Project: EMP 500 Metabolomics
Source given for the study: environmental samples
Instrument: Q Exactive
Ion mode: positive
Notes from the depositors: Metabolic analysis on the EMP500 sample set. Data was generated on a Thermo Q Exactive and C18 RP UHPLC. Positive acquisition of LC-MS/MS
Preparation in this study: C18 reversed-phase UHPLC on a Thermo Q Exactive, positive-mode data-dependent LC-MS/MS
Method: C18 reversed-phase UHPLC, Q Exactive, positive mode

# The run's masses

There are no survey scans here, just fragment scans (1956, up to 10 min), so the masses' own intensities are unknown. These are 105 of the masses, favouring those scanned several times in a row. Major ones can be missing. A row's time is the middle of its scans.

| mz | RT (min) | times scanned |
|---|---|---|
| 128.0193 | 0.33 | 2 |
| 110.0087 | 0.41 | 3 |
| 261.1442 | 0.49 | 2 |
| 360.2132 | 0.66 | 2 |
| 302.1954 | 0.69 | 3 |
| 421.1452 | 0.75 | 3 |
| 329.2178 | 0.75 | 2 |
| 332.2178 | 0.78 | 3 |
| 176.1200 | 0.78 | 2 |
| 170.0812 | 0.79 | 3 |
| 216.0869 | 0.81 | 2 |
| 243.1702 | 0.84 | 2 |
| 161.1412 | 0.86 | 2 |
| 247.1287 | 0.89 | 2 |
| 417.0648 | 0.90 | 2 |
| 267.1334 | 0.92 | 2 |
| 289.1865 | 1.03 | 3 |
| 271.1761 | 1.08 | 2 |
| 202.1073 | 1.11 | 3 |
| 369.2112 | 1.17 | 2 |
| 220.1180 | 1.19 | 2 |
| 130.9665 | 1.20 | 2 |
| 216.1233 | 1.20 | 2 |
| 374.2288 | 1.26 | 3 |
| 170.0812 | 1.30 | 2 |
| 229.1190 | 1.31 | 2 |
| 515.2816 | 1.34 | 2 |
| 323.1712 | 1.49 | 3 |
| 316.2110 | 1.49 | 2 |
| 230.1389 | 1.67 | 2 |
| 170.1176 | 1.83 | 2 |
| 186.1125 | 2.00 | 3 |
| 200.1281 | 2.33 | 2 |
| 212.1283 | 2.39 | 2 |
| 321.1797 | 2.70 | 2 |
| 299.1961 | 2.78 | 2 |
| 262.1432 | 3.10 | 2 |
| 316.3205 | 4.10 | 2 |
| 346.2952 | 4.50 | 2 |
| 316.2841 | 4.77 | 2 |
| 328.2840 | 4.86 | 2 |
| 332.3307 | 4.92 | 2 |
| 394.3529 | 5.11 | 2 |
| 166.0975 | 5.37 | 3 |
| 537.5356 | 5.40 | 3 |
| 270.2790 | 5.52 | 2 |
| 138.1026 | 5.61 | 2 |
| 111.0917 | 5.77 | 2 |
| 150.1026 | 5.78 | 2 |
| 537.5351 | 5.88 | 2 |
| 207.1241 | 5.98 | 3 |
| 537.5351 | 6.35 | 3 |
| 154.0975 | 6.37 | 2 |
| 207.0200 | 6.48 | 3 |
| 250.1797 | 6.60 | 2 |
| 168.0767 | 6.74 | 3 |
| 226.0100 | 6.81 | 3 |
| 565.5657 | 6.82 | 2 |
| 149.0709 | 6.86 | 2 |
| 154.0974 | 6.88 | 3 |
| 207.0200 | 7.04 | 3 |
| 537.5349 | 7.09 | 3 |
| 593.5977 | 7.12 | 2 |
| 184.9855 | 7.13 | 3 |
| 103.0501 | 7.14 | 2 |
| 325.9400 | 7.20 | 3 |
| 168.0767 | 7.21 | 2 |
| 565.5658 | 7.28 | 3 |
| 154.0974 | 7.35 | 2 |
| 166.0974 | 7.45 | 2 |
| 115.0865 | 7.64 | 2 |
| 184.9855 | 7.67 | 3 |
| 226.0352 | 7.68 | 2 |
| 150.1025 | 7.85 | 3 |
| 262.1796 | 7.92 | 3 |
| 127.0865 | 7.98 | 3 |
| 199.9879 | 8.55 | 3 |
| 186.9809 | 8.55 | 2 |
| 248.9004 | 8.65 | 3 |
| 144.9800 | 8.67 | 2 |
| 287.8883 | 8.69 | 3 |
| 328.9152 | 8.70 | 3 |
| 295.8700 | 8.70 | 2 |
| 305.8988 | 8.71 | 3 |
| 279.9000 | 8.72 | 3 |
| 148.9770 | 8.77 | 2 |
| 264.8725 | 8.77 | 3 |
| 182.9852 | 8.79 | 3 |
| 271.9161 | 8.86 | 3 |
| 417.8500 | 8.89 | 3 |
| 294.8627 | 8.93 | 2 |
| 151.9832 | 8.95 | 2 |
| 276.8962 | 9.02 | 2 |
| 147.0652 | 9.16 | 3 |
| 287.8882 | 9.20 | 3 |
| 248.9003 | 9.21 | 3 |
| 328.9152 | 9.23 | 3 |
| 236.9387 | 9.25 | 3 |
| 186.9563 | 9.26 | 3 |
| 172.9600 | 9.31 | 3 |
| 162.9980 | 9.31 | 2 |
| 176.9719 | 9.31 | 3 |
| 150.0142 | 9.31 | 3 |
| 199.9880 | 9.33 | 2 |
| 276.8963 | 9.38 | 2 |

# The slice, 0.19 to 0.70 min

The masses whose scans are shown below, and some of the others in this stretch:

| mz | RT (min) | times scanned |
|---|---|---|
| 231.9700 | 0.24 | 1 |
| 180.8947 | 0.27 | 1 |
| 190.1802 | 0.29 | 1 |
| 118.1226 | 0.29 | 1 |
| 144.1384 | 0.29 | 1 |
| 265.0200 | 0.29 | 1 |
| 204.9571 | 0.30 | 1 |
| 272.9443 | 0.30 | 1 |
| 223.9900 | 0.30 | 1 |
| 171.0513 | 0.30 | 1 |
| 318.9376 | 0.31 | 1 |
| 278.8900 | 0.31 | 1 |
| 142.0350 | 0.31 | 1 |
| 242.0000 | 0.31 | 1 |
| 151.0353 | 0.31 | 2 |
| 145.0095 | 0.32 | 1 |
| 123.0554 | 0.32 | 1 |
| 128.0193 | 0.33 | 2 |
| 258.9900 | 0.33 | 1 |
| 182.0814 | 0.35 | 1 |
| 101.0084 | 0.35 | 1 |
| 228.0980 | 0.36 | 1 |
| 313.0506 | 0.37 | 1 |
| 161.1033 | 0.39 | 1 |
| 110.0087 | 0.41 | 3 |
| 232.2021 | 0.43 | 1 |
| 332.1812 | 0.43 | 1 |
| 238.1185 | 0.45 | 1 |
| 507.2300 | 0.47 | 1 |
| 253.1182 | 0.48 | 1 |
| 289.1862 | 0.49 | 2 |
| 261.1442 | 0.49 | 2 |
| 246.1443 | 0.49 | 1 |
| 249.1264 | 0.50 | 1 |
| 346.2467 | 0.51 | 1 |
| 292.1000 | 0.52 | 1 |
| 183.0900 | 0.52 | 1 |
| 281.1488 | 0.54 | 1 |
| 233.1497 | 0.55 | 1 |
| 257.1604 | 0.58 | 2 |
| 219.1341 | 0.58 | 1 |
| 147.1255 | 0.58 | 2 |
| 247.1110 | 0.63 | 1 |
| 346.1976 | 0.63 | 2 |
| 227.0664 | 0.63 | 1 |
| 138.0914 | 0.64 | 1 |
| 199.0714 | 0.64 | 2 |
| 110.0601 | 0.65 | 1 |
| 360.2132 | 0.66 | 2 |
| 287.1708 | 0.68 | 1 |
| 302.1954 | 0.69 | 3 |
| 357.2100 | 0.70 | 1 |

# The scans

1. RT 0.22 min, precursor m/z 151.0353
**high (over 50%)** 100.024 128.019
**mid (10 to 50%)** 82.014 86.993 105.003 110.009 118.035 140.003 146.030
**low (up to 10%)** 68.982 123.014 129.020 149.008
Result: Likely magnesium adduct ion: MgC5H7N2O2+. Confidence 0.79.

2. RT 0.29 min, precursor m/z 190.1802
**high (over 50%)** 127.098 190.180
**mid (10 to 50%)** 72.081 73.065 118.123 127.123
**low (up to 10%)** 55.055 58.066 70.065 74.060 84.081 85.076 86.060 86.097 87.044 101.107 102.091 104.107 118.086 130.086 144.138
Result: Likely formula C10H23NO2 ([M+H]+, ion C10H24NO2+). Confidence 0.80.
Peak assignments:
- 190.180: C10H24NO2+ (precursor)
- 144.138: C8H18NO+
- 118.123: C6H16NO+
- 118.086: C5H12NO2+
- 104.107: C5H14NO+
- 102.091: C5H12NO+
- 87.044: C4H7O2+
- 86.097: C5H12N+
- 86.060: C4H8NO+
- 84.081: C5H10N+
- 74.060: C3H8NO+
- 73.065: C4H9O+
- 72.081: C4H10N+
- 70.065: C4H8N+
- 58.066: C3H8N+
- 55.055: C4H7+

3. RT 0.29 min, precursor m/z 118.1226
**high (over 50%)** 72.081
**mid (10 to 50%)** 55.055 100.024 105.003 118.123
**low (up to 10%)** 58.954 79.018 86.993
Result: Ion formula C6H16NO+; adduct and structure open. Confidence 0.98. Class: Organonitrogen compounds. A better scan would help confirm this.
Structure candidates for C6H16NO [M]+, most likely first:
- 2-methylcholine, CC(O)C[N+](C)(C)C (20%)
- 3-hydroxypropyl(trimethyl)azanium, C[N+](C)(C)CCCO (15%)
- not listed (65%)
Peak assignments:
- 118.123: C6H16NO+ (precursor)
- 72.081: C4H10N+
- 55.055: C4H7+

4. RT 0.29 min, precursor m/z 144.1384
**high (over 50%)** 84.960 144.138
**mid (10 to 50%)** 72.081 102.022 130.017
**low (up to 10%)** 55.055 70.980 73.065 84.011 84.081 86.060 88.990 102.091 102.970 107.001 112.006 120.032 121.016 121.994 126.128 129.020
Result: Ion formula C8H18NO+; adduct and structure open.

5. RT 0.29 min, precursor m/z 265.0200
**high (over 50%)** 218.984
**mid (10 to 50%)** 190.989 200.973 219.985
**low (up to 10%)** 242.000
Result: Likely inorganic or metal-containing ion. Confidence 0.80.

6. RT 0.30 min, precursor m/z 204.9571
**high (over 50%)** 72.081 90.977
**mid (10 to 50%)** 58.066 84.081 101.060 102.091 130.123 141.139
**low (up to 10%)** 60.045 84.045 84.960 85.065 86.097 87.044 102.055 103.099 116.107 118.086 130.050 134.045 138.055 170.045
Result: Likely inorganic or metal-containing ion. A better scan would help confirm this. Confidence 0.78.

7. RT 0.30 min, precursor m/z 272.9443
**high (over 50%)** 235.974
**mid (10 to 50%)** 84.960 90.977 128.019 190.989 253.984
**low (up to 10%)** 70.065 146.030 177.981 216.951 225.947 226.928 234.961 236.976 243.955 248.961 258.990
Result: Likely inorganic or metal-containing ion. Confidence 0.65.

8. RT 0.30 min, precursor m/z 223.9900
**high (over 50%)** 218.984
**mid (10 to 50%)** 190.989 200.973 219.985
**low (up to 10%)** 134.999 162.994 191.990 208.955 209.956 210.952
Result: Likely metal adduct ion. Confidence 0.58.

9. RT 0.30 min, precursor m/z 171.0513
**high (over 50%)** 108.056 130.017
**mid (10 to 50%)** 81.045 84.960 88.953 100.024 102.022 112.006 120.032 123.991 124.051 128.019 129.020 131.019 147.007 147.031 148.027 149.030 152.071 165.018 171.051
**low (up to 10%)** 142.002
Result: Best ion formula, uncertain: C5H7N4O3+. This ion alone may not settle the call. Some main peaks are unassigned, so the spectrum may be mixed.

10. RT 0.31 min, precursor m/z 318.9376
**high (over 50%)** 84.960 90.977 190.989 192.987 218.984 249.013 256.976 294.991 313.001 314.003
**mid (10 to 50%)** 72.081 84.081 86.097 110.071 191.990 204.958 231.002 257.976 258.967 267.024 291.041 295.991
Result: Likely inorganic or metal-containing ion. A better scan would help confirm this. Confidence 0.78.

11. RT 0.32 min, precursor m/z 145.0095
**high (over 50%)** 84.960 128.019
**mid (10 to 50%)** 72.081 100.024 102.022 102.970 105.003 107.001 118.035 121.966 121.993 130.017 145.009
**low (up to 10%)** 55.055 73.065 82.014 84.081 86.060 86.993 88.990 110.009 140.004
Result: No confident formula. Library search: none.

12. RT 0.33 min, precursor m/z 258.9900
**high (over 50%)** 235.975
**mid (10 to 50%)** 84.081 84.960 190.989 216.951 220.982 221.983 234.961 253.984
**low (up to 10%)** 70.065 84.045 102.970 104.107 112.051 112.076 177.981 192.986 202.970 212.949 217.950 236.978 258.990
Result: Likely inorganic or metal-containing ion. Confidence 0.65.

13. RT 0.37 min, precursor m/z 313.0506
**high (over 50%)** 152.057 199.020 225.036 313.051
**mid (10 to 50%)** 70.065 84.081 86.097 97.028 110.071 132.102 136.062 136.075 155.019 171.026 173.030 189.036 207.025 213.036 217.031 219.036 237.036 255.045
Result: Fragments with one fitting formula: 110.071 C5H8N3+, 86.097 C5H12N+, 84.081 C5H10N+, 70.065 C4H8N+. Possible markers: 110.071 (histidine immonium), 86.097 (leucine or isoleucine immonium), 84.081 (lysine or pipecolate immonium). No confident formula. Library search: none.

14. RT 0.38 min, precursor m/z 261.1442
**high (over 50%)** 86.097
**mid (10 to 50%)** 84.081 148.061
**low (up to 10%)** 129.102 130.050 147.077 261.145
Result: [M+H]+ of Leu-Glu (C11H20N2O5); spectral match. NC(CC(C)C)C(=O)NC(CCC(=O)O)C(=O)O No standard was run, so an isomer is possible. Compound class: Carboxylic acids and derivatives.
Peak assignments:
- 261.145: C11H21N2O5+ (precursor)
- 148.061: C5H10NO4+
- 147.077: C5H11N2O3+
- 130.050: C5H8NO3+
- 129.102: C6H13N2O+
- 86.097: C5H12N+
- 84.081: C5H10N+

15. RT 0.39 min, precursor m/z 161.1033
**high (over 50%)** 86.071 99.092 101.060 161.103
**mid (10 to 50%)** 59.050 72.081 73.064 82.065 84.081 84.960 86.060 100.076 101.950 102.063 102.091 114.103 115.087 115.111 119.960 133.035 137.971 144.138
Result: Losses from the precursor: C2H5NO2 to 86.071. Fragments with one fitting formula: 115.087 C5H11N2O+, 114.103 C5H12N3+, 101.060 C5H9O2+, 100.076 C5H10NO+, 99.092 C5H11N2+, 86.071 C3H8N3+, 86.060 C4H8NO+, 84.081 C5H10N+, 82.065 C5H8N+, 72.081 C4H10N+. Possible markers: 84.081 (lysine or pipecolate immonium). Candidate ion formulas, none certain: C5H13N4O2+ 0.19. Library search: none.

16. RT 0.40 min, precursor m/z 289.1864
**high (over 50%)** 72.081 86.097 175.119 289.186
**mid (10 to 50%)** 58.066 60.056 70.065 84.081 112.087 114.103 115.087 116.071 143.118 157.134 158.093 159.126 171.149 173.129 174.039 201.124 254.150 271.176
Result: Likely formula C12H24N4O4 ([M+H]+, ion C12H25N4O4+). Confidence 0.97. Class: Carboxylic acids and derivatives.
Peak assignments:
- 289.186: C12H25N4O4+ (precursor)
- 271.176: C12H23N4O3+
- 254.150: C12H20N3O3+
- 201.124: C9H17N2O3+
- 175.119: C6H15N4O2+
- 173.129: C8H17N2O2+
- 171.149: C9H19N2O+
- 158.093: C6H12N3O2+
- 157.134: C8H17N2O+
- 143.118: C7H15N2O+
- 116.071: C5H10NO2+
- 115.087: C5H11N2O+
- 114.103: C5H12N3+
- 112.087: C5H10N3+
- 86.097: C5H12N+
- 84.081: C5H10N+
- 72.081: C4H10N+
- 70.065: C4H8N+
- 58.066: C3H8N+

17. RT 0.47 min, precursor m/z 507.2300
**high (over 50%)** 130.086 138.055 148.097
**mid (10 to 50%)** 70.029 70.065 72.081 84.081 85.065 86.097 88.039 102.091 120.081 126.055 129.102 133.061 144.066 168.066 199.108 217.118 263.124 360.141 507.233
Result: Fragments with one fitting formula: 168.066 C8H10NO3+, 148.097 C6H14NO3+, 144.066 C6H10NO3+, 130.086 C6H12NO2+, 129.102 C6H13N2O+, 120.081 C8H10N+, 88.039 C3H6NO2+, 86.097 C5H12N+, 85.065 C5H9O+, 84.081 C5H10N+, 72.081 C4H10N+, 70.065 C4H8N+, 70.029 C3H4NO+. Possible markers: 86.097 (leucine or isoleucine immonium), 84.081 (lysine or pipecolate immonium), 70.065 (proline immonium). No confident formula. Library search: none.

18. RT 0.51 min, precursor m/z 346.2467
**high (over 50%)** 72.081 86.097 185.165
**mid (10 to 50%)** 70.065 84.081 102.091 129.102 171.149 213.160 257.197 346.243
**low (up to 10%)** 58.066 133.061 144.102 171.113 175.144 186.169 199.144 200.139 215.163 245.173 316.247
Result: Fragments with one fitting formula: 144.102 C7H14NO2+, 86.097 C5H12N+, 84.081 C5H10N+, 72.081 C4H10N+, 70.065 C4H8N+, 58.066 C3H8N+. Possible markers: 86.097 (leucine or isoleucine immonium), 84.081 (lysine or pipecolate immonium). No confident formula. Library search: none.

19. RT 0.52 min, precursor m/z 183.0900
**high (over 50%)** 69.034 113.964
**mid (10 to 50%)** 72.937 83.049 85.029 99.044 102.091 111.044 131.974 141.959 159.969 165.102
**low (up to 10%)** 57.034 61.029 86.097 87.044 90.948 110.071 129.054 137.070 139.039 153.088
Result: Fragments with one fitting formula: 139.039 C7H7O3+, 111.044 C6H7O2+, 86.097 C5H12N+, 61.029 C2H5O2+. No confident formula. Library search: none.

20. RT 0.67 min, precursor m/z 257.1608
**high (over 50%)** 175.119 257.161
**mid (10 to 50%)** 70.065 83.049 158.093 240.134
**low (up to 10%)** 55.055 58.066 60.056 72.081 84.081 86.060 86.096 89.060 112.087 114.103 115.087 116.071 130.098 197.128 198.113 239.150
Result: Likely formula C11H20N4O3 ([M+H]+, ion C11H21N4O3+). Confidence 0.95. Class: Carboxylic acids and derivatives.
Peak assignments:
- 257.161: C11H21N4O3+ (precursor)
- 240.134: C11H18N3O3+
- 239.150: C11H19N4O2+
- 198.113: C10H16NO3+
- 197.128: C10H17N2O2+
- 175.119: C6H15N4O2+
- 158.093: C6H12N3O2+
- 130.098: C5H12N3O+
- 116.071: C5H10NO2+
- 115.087: C5H11N2O+
- 114.103: C5H12N3+
- 112.087: C5H10N3+
- 86.096: C5H12N+
- 86.060: C4H8NO+
- 84.081: C5H10N+
- 83.049: C5H7O+
- 72.081: C4H10N+
- 70.065: C4H8N+
- 58.066: C3H8N+
- 55.055: C4H7+

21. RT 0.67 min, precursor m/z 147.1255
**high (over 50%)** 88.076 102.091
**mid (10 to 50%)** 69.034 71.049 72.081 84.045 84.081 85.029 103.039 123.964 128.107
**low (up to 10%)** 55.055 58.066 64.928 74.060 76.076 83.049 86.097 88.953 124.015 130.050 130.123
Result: Fragments with one fitting formula: 102.091 C5H12NO+, 88.076 C4H10NO+, 86.097 C5H12N+, 76.076 C3H10NO+, 74.060 C3H8NO+, 72.081 C4H10N+. No confident formula. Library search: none.

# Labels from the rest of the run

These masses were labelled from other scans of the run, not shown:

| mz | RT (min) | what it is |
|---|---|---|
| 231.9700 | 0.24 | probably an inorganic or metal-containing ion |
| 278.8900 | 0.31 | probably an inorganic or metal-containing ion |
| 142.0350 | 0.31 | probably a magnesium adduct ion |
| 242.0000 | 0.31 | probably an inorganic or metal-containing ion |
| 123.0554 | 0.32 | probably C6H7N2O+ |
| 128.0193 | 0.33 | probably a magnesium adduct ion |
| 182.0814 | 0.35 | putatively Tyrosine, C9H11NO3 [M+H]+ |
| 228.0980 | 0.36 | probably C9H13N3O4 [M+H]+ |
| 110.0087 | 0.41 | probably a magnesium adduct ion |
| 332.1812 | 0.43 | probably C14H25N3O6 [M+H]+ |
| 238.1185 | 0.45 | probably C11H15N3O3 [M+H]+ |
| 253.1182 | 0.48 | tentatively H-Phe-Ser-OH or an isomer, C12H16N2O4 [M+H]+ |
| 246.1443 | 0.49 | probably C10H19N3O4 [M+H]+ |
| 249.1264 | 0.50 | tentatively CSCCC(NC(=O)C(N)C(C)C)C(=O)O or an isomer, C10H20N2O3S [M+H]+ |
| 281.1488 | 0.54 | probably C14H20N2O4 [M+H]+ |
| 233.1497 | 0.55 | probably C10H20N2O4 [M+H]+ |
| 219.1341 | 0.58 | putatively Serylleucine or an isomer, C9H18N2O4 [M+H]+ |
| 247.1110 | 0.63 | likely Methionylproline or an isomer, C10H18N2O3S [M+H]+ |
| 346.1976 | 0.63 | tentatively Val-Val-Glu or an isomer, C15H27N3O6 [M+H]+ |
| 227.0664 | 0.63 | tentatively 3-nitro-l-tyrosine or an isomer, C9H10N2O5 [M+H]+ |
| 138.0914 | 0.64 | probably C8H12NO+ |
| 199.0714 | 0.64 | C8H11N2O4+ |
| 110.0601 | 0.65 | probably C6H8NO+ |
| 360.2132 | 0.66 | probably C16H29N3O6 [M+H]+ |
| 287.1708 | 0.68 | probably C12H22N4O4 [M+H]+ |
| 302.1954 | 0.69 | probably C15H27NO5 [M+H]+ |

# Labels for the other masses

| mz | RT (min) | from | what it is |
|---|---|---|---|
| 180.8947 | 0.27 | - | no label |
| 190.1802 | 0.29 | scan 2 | probably C10H23NO2 [M+H]+ |
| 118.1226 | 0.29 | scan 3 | probably C6H16NO+ |
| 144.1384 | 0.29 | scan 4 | probably C8H18NO+ |
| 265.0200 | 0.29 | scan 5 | probably an inorganic or metal-containing ion |
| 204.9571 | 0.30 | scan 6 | probably an inorganic or metal-containing ion |
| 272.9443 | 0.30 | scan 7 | probably an inorganic or metal-containing ion |
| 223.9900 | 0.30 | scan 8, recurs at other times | probably a metal adduct ion (perhaps background, or a peak's tail) |
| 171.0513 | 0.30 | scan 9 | tentatively C5H7N4O3+ (the spectrum may be mixed) |
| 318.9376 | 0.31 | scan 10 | probably an inorganic or metal-containing ion |
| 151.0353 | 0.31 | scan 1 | probably a magnesium adduct ion |
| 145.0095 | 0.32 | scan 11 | no label |
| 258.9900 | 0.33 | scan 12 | probably an inorganic or metal-containing ion |
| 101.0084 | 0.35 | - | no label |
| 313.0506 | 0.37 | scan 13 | no label |
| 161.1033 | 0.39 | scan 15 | no label |
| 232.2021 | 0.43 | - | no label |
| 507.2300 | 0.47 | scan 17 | no label |
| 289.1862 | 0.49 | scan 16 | probably C12H24N4O4 [M+H]+ |
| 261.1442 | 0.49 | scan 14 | putatively Leu-Glu or an isomer, C11H20N2O5 [M+H]+ |
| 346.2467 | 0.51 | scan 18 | no label |
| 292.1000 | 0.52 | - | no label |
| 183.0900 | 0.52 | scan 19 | no label |
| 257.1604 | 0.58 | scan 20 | probably C11H20N4O3 [M+H]+ |
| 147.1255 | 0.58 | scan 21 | no label |
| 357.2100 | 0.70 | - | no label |